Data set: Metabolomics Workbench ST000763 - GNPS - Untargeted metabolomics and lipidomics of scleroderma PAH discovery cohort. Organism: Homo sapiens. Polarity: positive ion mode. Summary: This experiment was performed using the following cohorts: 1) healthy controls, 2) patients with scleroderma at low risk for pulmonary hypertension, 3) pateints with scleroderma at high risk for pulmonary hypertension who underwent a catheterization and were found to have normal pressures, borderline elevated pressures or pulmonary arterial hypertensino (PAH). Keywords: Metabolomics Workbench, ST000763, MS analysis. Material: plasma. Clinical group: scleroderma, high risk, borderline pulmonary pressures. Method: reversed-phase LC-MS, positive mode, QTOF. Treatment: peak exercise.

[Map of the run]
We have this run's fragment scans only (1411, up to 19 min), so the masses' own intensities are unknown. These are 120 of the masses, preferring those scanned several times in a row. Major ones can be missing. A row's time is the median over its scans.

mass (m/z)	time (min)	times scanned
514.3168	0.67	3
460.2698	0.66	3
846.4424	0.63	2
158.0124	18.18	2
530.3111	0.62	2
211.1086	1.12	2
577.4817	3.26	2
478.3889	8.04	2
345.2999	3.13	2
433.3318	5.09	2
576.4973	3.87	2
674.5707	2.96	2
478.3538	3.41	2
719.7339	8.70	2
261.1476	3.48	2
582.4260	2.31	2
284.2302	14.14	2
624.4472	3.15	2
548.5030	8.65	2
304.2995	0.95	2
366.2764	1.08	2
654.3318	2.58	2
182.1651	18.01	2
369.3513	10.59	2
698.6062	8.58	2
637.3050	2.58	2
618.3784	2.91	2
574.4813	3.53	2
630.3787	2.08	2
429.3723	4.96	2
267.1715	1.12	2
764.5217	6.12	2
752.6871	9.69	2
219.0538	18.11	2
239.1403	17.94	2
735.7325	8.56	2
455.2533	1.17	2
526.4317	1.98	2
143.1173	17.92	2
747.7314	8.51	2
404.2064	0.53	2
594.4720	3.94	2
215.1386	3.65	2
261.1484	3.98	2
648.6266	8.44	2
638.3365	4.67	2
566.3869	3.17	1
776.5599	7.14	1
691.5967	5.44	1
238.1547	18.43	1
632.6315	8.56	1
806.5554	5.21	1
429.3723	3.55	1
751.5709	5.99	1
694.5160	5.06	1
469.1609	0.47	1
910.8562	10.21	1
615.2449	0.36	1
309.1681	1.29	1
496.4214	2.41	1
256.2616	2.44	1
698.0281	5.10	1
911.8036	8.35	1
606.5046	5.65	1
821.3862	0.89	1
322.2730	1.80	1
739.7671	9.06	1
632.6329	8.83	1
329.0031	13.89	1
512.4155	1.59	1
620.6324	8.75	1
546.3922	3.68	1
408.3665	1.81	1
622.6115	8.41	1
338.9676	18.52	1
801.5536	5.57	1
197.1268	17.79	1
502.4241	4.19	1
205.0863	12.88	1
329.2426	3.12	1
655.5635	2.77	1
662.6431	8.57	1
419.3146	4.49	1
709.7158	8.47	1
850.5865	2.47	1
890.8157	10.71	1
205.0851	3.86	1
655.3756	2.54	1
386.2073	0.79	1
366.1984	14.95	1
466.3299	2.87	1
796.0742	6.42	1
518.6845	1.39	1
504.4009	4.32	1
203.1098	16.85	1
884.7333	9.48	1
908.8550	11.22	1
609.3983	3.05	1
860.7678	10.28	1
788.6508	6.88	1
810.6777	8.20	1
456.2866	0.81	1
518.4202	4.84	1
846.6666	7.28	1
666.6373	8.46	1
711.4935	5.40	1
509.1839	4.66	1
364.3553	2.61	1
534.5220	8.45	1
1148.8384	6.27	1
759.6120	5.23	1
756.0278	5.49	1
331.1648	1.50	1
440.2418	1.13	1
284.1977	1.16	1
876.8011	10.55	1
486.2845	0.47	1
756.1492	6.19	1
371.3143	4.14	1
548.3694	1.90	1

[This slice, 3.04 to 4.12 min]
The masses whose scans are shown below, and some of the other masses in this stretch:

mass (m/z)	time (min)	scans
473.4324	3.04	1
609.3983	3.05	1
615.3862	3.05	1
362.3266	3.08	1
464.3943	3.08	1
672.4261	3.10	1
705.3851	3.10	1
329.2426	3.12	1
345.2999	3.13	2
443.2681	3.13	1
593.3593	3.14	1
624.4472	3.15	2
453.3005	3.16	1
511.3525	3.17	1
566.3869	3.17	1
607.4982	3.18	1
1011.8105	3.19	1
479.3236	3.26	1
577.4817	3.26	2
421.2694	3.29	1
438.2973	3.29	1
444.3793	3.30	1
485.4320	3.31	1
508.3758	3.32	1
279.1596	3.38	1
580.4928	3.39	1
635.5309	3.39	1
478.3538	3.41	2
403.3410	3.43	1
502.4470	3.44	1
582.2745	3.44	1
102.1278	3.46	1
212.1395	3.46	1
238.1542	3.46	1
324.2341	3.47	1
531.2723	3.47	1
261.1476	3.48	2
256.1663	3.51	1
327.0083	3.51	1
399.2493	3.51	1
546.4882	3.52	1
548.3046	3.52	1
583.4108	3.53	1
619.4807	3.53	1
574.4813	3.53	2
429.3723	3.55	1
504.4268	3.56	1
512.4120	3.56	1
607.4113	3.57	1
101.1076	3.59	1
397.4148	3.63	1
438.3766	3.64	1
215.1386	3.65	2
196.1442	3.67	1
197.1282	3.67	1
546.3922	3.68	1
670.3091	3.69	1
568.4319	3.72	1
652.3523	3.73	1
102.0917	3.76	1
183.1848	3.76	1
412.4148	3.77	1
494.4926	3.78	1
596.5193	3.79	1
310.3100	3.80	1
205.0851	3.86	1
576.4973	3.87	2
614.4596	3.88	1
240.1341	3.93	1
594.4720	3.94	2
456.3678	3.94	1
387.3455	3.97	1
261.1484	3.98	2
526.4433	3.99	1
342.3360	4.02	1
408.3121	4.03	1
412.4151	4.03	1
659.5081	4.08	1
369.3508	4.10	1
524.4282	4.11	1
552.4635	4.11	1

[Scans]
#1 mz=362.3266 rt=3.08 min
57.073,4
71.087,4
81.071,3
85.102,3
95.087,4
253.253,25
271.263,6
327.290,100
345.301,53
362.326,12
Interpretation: Likely the lipid MG 17:0 (C20H40O4, [M+NH4]+). Confidence 0.83.
Peaks: 95.087 C7H11+ | 253.253 C17H33O+ | 271.263 C17H35O2+ (loss of C3H9NO2) | 327.290 C20H39O3+ (loss of H2O + NH3) | 345.301 C20H41O4+ (loss of NH3) | 362.326 C20H44NO4+ precursor

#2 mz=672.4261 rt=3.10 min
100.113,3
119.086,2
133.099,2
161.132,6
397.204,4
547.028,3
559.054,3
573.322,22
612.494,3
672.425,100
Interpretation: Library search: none. Formula: undetermined. By mass alone: 119.086 C9H11+, 100.113 C6H14N+.

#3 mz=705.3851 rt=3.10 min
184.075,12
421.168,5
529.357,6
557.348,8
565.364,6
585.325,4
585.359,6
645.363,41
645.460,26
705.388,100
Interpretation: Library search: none. Formula: undetermined. Losses from the precursor: C2H4O2 to 645.363, C6H8O6 to 529.357.

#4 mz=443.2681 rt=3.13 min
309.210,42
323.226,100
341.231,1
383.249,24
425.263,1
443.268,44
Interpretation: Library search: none. Ranked ion formulas (unconfirmed): C20H43O8S+, score 0.09. Losses from the precursor: C2H4O2 to 383.249.

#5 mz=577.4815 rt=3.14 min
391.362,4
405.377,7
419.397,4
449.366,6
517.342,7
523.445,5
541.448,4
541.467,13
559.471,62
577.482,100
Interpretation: C36H65O5+; most likely C36H64O5 as [M+H]+. No structure assigned. This scan alone may not settle the call. Confidence 0.74.
Peaks: 449.366 C28H49O4+ | 559.471 C36H63O4+ (loss of H2O) | 577.482 C36H65O5+ precursor

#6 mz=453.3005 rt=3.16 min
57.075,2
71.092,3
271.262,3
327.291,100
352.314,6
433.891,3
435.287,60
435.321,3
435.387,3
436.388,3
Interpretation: C22H46O7P+; most likely C22H45O7P as [M+H]+. No structure assigned. Confidence 0.82.
Chance of each structure for C22H45O7P [M+H]+: CCCCCCCCCCCCCCCCC(=O)OCC(O)COP(=O)(OC)OC (in silico) (15%) | other (85%)
Peaks: 327.291 C20H39O3+ | 435.287 C22H44O6P+ (loss of H2O)

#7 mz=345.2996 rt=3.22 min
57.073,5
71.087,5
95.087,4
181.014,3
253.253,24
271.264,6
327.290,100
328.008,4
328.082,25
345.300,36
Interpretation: Elutes with scan 1, and the two masses fit one molecule, C20H40O4, as [M+NH4]+ there and [M+H]+ here. Tentatively the lipid MG 17:0 (C20H40O4, [M+H]+). Confidence 0.62.
Peaks: 95.087 C7H11+ | 253.253 C17H33O+ (loss of C3H8O3) | 271.264 C17H35O2+ (loss of C3H6O2) | 327.290 C20H39O3+ (loss of H2O) | 345.300 C20H41O4+ precursor

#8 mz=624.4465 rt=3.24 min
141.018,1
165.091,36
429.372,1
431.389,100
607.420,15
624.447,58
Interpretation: C35H62NO8+; most likely C35H58O8 as [M+NH4]+. No structure assigned. Confidence 1.00. Class: Prenol lipids.
Chance of each structure for C35H58O8 [M+NH4]+: Cc1c(C)c2c(c(C)c1OC1OC(C(=O)O)C(O)C(O)C1O)CCC(C)(CCCC(C)CCCC(C)CCCC(C)C)O2 (in silico) (23%) | other (77%)
Peaks: 165.091 C10H13O2+ | 431.389 C29H51O2+ | 607.420 C35H59O8+ (loss of NH3) | 624.447 C35H62NO8+ precursor

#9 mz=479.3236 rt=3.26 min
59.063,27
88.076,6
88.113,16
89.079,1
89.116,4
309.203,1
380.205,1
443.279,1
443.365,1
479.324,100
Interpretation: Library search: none. Formula: undetermined. By mass alone: 88.113 C5H14N+, 88.076 C4H10NO+.

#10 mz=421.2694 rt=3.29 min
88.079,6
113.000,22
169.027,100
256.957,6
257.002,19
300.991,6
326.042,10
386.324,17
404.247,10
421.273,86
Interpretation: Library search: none. Ranked ion formulas (unconfirmed): C21H42O6P+, score 0.22.

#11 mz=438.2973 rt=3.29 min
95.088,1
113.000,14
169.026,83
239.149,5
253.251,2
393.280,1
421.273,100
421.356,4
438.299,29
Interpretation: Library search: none. Ranked ion formulas (unconfirmed): C21H45NO6P+, score 0.80. Assuming C21H45NO6P+: assigned ions: 421.273 C21H42O6P+, 169.026 C4H10O5P+, 113.000 CH6O4P+. Losses from the precursor: NH3 to 421.273.

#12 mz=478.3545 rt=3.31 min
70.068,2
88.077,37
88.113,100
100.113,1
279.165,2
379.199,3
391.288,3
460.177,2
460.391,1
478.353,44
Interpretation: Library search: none. Ranked ion formulas (unconfirmed): C28H48NO5+, score 0.26. By mass alone: 88.113 C5H14N+, 88.077 C4H10NO+.

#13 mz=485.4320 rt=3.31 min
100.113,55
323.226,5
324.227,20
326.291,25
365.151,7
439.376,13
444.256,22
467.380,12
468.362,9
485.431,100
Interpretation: Best ion formula, uncertain: C28H57N2O4+. This scan alone may not settle the call. Confidence 0.80.
Peaks: 100.113 C6H14N+ | 439.376 C27H51O4+ (loss of CH6N2) | 485.431 C28H57N2O4+ precursor

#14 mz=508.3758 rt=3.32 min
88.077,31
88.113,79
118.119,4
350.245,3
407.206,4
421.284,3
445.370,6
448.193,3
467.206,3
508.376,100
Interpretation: Best ion formula, uncertain: C28H55KNO4+. Another ion of the same compound would help confirm this. Confidence 0.68.
Peaks: 88.077 C4H10NO+ | 88.113 C5H14N+ | 350.245 C19H37KNO2+ | 508.376 C28H55KNO4+ precursor

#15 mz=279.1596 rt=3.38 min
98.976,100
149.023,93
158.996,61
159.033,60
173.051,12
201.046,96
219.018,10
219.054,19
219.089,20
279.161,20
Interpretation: Best ion formula, uncertain: C16H23O4+. May be an in-source fragment.

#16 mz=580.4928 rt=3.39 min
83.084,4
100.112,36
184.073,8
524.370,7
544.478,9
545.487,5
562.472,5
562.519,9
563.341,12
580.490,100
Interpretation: Best ion formula, uncertain: C35H66NO5+. This scan alone may not settle the call.

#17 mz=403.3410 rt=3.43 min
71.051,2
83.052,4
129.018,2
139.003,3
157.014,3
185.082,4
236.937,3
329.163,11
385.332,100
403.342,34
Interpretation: [M+H]+ of C23H46O5; a weak lead is [3-hydroxy-2,2-bis(hydroxymethyl)propyl] octadecanoate, CCCCCCCCCCCCCCCCCC(=O)OCC(CO)(CO)CO or something close to it. Confidence 0.51. Class: Fatty Acyls.
Chance of each structure for C23H46O5 [M+H]+: [3-hydroxy-2,2-bis(hydroxymethyl)propyl] octadecanoate, CCCCCCCCCCCCCCCCCC(=O)OCC(CO)(CO)CO (22%) | CC(CCC(C(=O)OCC(CO)(CO)CO)C(C)CC(C)(C)C)CC(C)(C)C (6%) | other (72%)
Peaks: 385.332 C23H45O4+ (loss of H2O) | 403.342 C23H47O5+ precursor

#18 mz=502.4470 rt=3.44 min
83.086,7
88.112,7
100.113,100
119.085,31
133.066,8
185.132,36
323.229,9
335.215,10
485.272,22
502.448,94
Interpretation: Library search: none. Ranked ion formulas (unconfirmed): C29H60NO5+, score 0.75. Assuming C29H60NO5+: assigned ions: 185.132 C14H17+, 119.085 C9H11+, 83.086 C6H11+.

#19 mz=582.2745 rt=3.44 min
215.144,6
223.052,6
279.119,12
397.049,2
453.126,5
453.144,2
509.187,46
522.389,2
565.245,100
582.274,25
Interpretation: Best ion formula, uncertain: C29H46NO7P2+. Confidence 0.59.
Peaks: 215.144 C15H19O+ | 223.052 C11H12O3P+ | 279.119 C22H15+ | 453.126 C21H27O7P2+ | 509.187 C25H35O7P2+ (loss of C4H11N) | 565.245 C29H43O7P2+ (loss of NH3) | 582.274 C29H46NO7P2+ precursor

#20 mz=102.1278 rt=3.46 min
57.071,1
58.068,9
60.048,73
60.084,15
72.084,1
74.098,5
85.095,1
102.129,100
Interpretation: Best ion formula, uncertain: C6H16N+.

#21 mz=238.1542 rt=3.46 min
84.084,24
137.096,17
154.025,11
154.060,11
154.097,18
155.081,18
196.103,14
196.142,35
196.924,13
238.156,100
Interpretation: Best ion formula, uncertain: C12H20N3O2+. This scan alone may not settle the call.

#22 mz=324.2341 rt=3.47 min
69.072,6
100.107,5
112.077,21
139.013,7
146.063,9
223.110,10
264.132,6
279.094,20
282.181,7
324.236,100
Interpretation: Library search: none. Formula: undetermined.

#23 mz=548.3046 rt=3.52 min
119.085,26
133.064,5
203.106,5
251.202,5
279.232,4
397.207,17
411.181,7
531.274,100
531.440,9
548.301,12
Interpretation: Best ion formula, uncertain: C33H42NO6+. This scan alone may not settle the call. Confidence 0.56.
Peaks: 119.085 C9H11+ | 133.064 C9H9O+ | 203.106 C13H15O2+ | 251.202 C16H27O2+ | 279.232 C18H31O2+ | 411.181 C24H27O6+ | 531.274 C33H39O6+ (loss of NH3) | 548.301 C33H42NO6+ precursor

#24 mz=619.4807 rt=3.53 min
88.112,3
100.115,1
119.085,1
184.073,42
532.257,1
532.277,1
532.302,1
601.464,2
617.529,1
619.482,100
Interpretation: Lipid: SM 28:1;O2 (C33H67N2O6P, [M+H]+).
Peaks: 88.112 C5H14N+ | 184.073 C5H15NO4P+ | 619.482 C33H68N2O6P+ precursor

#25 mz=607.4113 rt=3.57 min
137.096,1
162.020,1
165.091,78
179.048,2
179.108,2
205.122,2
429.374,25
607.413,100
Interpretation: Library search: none. Ranked ion formulas (unconfirmed): C42H55O3+, score 0.13.

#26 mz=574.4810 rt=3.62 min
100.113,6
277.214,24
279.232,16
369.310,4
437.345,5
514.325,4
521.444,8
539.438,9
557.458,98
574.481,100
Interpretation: The ion is C36H64NO4+. Confidence 0.99.
Chance of each structure for C36H60O4 [M+NH4]+: CCC=CCC=CCC=CCCCCCCCC(=O)OOC(=O)CCCCCCCC=CCC=CCCCCC (7%) | CCC=CCC=CCC=CCCCCCCCC(=O)OC(CCCCCCC=CCC=CCCCCC)C(=O)O (5%) | C=CCCCCC1C=CC(CCCCCCCC(=O)O)C(C=CCCCCCCCC(=O)O)C1CCCCC=C (4%) | other (84%)
Peaks: 277.214 C18H29O2+ | 279.232 C18H31O2+ | 557.458 C36H61O4+ (loss of NH3) | 574.481 C36H64NO4+ precursor

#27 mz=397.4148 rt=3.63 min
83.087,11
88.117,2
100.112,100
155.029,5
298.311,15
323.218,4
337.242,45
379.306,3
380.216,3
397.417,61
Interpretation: The ion is C25H53N2O+. Confidence 0.94.
Chance of each structure for C25H52N2O [M+H]+: CCCCCCCCCCCCCCCCCCC(=O)NCCCCCCN (in silico) (14%) | other (86%)
Peaks: 83.087 C6H11+ | 100.112 C6H14N+ | 298.311 C19H40NO+ (loss of C6H13N) | 397.417 C25H53N2O+ precursor

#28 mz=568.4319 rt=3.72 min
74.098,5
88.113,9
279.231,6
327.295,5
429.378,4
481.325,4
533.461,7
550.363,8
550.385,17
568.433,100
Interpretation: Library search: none. Formula: undetermined. By mass alone: 88.113 C5H14N+.

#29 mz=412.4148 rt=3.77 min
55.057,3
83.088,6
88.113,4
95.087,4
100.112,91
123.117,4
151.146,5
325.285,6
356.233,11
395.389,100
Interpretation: The ion is C26H54NO2+. Confidence 0.98.
Chance of each structure for C26H53NO2 [M+H]+: N-(1-hydroxyhexan-2-yl)icosanamide, CCCCCCCCCCCCCCCCCCCC(=O)NC(CO)CCCC (11%) | 2-aminoethyl tetracosanoate, CCCCCCCCCCCCCCCCCCCCCCCC(=O)OCCN (4%) | CCCCCCCCCCCCCCCCCCCC(=O)NCCCCCCO (in silico) (4%) | other (81%)
Peaks: 88.113 C5H14N+ | 100.112 C6H14N+ | 395.389 C26H51O2+ (loss of NH3)

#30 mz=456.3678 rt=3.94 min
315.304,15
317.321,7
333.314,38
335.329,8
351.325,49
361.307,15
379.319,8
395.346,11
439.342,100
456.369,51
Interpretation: The ion is C26H50NO5+. Confidence 0.99. Class: Fatty Acyls.
Peaks: 315.304 C23H39+ | 317.321 C23H41+ | 333.314 C23H41O+ | 335.329 C23H43O+ | 351.325 C23H43O2+ | 361.307 C24H41O2+ | 379.319 C24H43O3+ (loss of C2H7NO2) | 439.342 C26H47O5+ (loss of NH3) | 456.369 C26H50NO5+ precursor

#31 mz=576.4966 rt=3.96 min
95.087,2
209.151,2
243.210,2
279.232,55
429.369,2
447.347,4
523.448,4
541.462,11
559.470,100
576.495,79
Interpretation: C36H66NO4+; most likely C36H62O4 as [M+NH4]+. No structure assigned. Confidence 0.98. Class: Fatty Acyls.
Peaks: 279.232 C18H31O2+ | 447.347 C28H47O4+ | 523.448 C36H59O2+ (loss of 2 H2O + NH3) | 541.462 C36H61O3+ (loss of H2O + NH3) | 559.470 C36H63O4+ (loss of NH3) | 576.495 C36H66NO4+ precursor

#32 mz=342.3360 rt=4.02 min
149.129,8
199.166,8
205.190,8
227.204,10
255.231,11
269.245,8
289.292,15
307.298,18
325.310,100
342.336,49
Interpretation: The ion is C21H44NO2+. Confidence 0.99.
Chance of each structure for C21H40O2 [M+NH4]+: 10-[(1R,2S)-2-octylcyclopropyl]decanoic acid, CCCCCCCCC1CC1CCCCCCCCCC(=O)O (10%) | other (90%)
Peaks: 255.231 C16H31O2+ (loss of C5H13N) | 307.298 C21H39O+ (loss of H2O + NH3) | 325.310 C21H41O2+ (loss of NH3) | 342.336 C21H44NO2+ precursor

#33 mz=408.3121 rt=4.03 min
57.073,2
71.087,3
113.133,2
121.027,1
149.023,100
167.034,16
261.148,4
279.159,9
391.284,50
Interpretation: C24H42NO4+; most likely C24H38O4 as [M+NH4]+. No structure assigned. Confidence 0.96. Class: Benzene and substituted derivatives.
Peaks: 149.023 C8H5O3+ | 167.034 C8H7O4+ | 279.159 C16H23O4+ | 391.284 C24H39O4+ (loss of NH3)

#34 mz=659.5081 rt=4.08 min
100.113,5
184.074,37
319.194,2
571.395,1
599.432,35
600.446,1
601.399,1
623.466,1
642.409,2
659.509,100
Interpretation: sphingomyelin; SM 31:2;O2; C36H71N2O6P; [M+H]+.
Peaks: 100.113 C6H14N+ | 184.074 C5H15NO4P+ | 659.509 C36H72N2O6P+ precursor

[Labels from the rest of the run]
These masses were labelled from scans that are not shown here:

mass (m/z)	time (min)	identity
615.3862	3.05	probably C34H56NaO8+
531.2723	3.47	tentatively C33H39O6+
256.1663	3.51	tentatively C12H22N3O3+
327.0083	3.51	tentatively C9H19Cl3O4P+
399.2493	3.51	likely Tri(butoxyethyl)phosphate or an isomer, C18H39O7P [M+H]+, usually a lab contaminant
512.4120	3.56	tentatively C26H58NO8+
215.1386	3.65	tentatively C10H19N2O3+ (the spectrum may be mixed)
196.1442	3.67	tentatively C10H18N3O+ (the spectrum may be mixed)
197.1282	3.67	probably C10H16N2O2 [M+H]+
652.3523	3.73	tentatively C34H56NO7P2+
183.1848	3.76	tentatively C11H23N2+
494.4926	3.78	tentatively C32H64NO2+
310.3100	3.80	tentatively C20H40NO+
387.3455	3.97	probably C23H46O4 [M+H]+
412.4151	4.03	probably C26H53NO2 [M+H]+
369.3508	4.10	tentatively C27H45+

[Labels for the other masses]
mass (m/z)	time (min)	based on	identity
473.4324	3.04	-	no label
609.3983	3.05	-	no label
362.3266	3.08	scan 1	likely MG 17:0, C20H40O4 [M+NH4]+
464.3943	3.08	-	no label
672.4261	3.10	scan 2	no label
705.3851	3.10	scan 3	no label
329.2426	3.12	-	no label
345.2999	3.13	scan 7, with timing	probably [M+H]+ of the molecule that gives 362.3266 (likely MG 17:0)
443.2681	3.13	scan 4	no label
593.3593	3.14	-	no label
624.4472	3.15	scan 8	probably C35H58O8 [M+NH4]+
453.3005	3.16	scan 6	probably C22H45O7P [M+H]+
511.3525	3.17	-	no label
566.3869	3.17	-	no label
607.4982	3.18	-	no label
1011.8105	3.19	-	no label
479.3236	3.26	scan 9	no label
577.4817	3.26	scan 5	probably C36H64O5 [M+H]+
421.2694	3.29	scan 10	no label
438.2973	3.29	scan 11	no label
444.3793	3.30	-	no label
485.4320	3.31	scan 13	tentatively C28H57N2O4+
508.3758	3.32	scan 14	tentatively C28H55KNO4+
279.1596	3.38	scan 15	tentatively C16H23O4+
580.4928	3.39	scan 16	tentatively C35H66NO5+
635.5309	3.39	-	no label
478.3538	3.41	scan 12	no label
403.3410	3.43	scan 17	tentatively [3-hydroxy-2,2-bis(hydroxymethyl)propyl] octadecanoate or an isomer, C23H46O5 [M+H]+, usually a lab contaminant
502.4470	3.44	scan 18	no label
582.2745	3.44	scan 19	tentatively C29H46NO7P2+
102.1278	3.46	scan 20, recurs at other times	tentatively C6H16N+ (perhaps background, or a peak's tail)
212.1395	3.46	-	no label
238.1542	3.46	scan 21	tentatively C12H20N3O2+
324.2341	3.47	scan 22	no label
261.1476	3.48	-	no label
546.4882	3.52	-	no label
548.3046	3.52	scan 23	tentatively C33H42NO6+
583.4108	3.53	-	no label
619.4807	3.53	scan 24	SM 28:1;O2, C33H67N2O6P [M+H]+
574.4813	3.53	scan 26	C36H64NO4+
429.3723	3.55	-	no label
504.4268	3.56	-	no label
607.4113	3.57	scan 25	no label
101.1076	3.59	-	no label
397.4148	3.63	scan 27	C25H53N2O+
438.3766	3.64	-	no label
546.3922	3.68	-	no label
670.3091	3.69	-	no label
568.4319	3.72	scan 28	no label
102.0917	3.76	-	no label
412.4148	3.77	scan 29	C26H54NO2+
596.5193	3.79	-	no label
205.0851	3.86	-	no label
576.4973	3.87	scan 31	probably C36H62O4 [M+NH4]+
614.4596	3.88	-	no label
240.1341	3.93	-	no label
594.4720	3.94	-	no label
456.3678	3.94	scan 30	C26H50NO5+
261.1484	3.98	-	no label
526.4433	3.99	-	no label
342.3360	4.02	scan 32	C21H44NO2+
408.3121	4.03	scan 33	probably C24H38O4 [M+NH4]+
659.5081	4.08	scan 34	SM 31:2;O2, C36H71N2O6P [M+H]+
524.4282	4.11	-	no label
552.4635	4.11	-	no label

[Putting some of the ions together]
- At 3.08 min, 2 masses probably come from one molecule, likely MG 17:0 (C20H40O4): 362.3266 [M+NH4]+ and 345.2999 [M+H]+.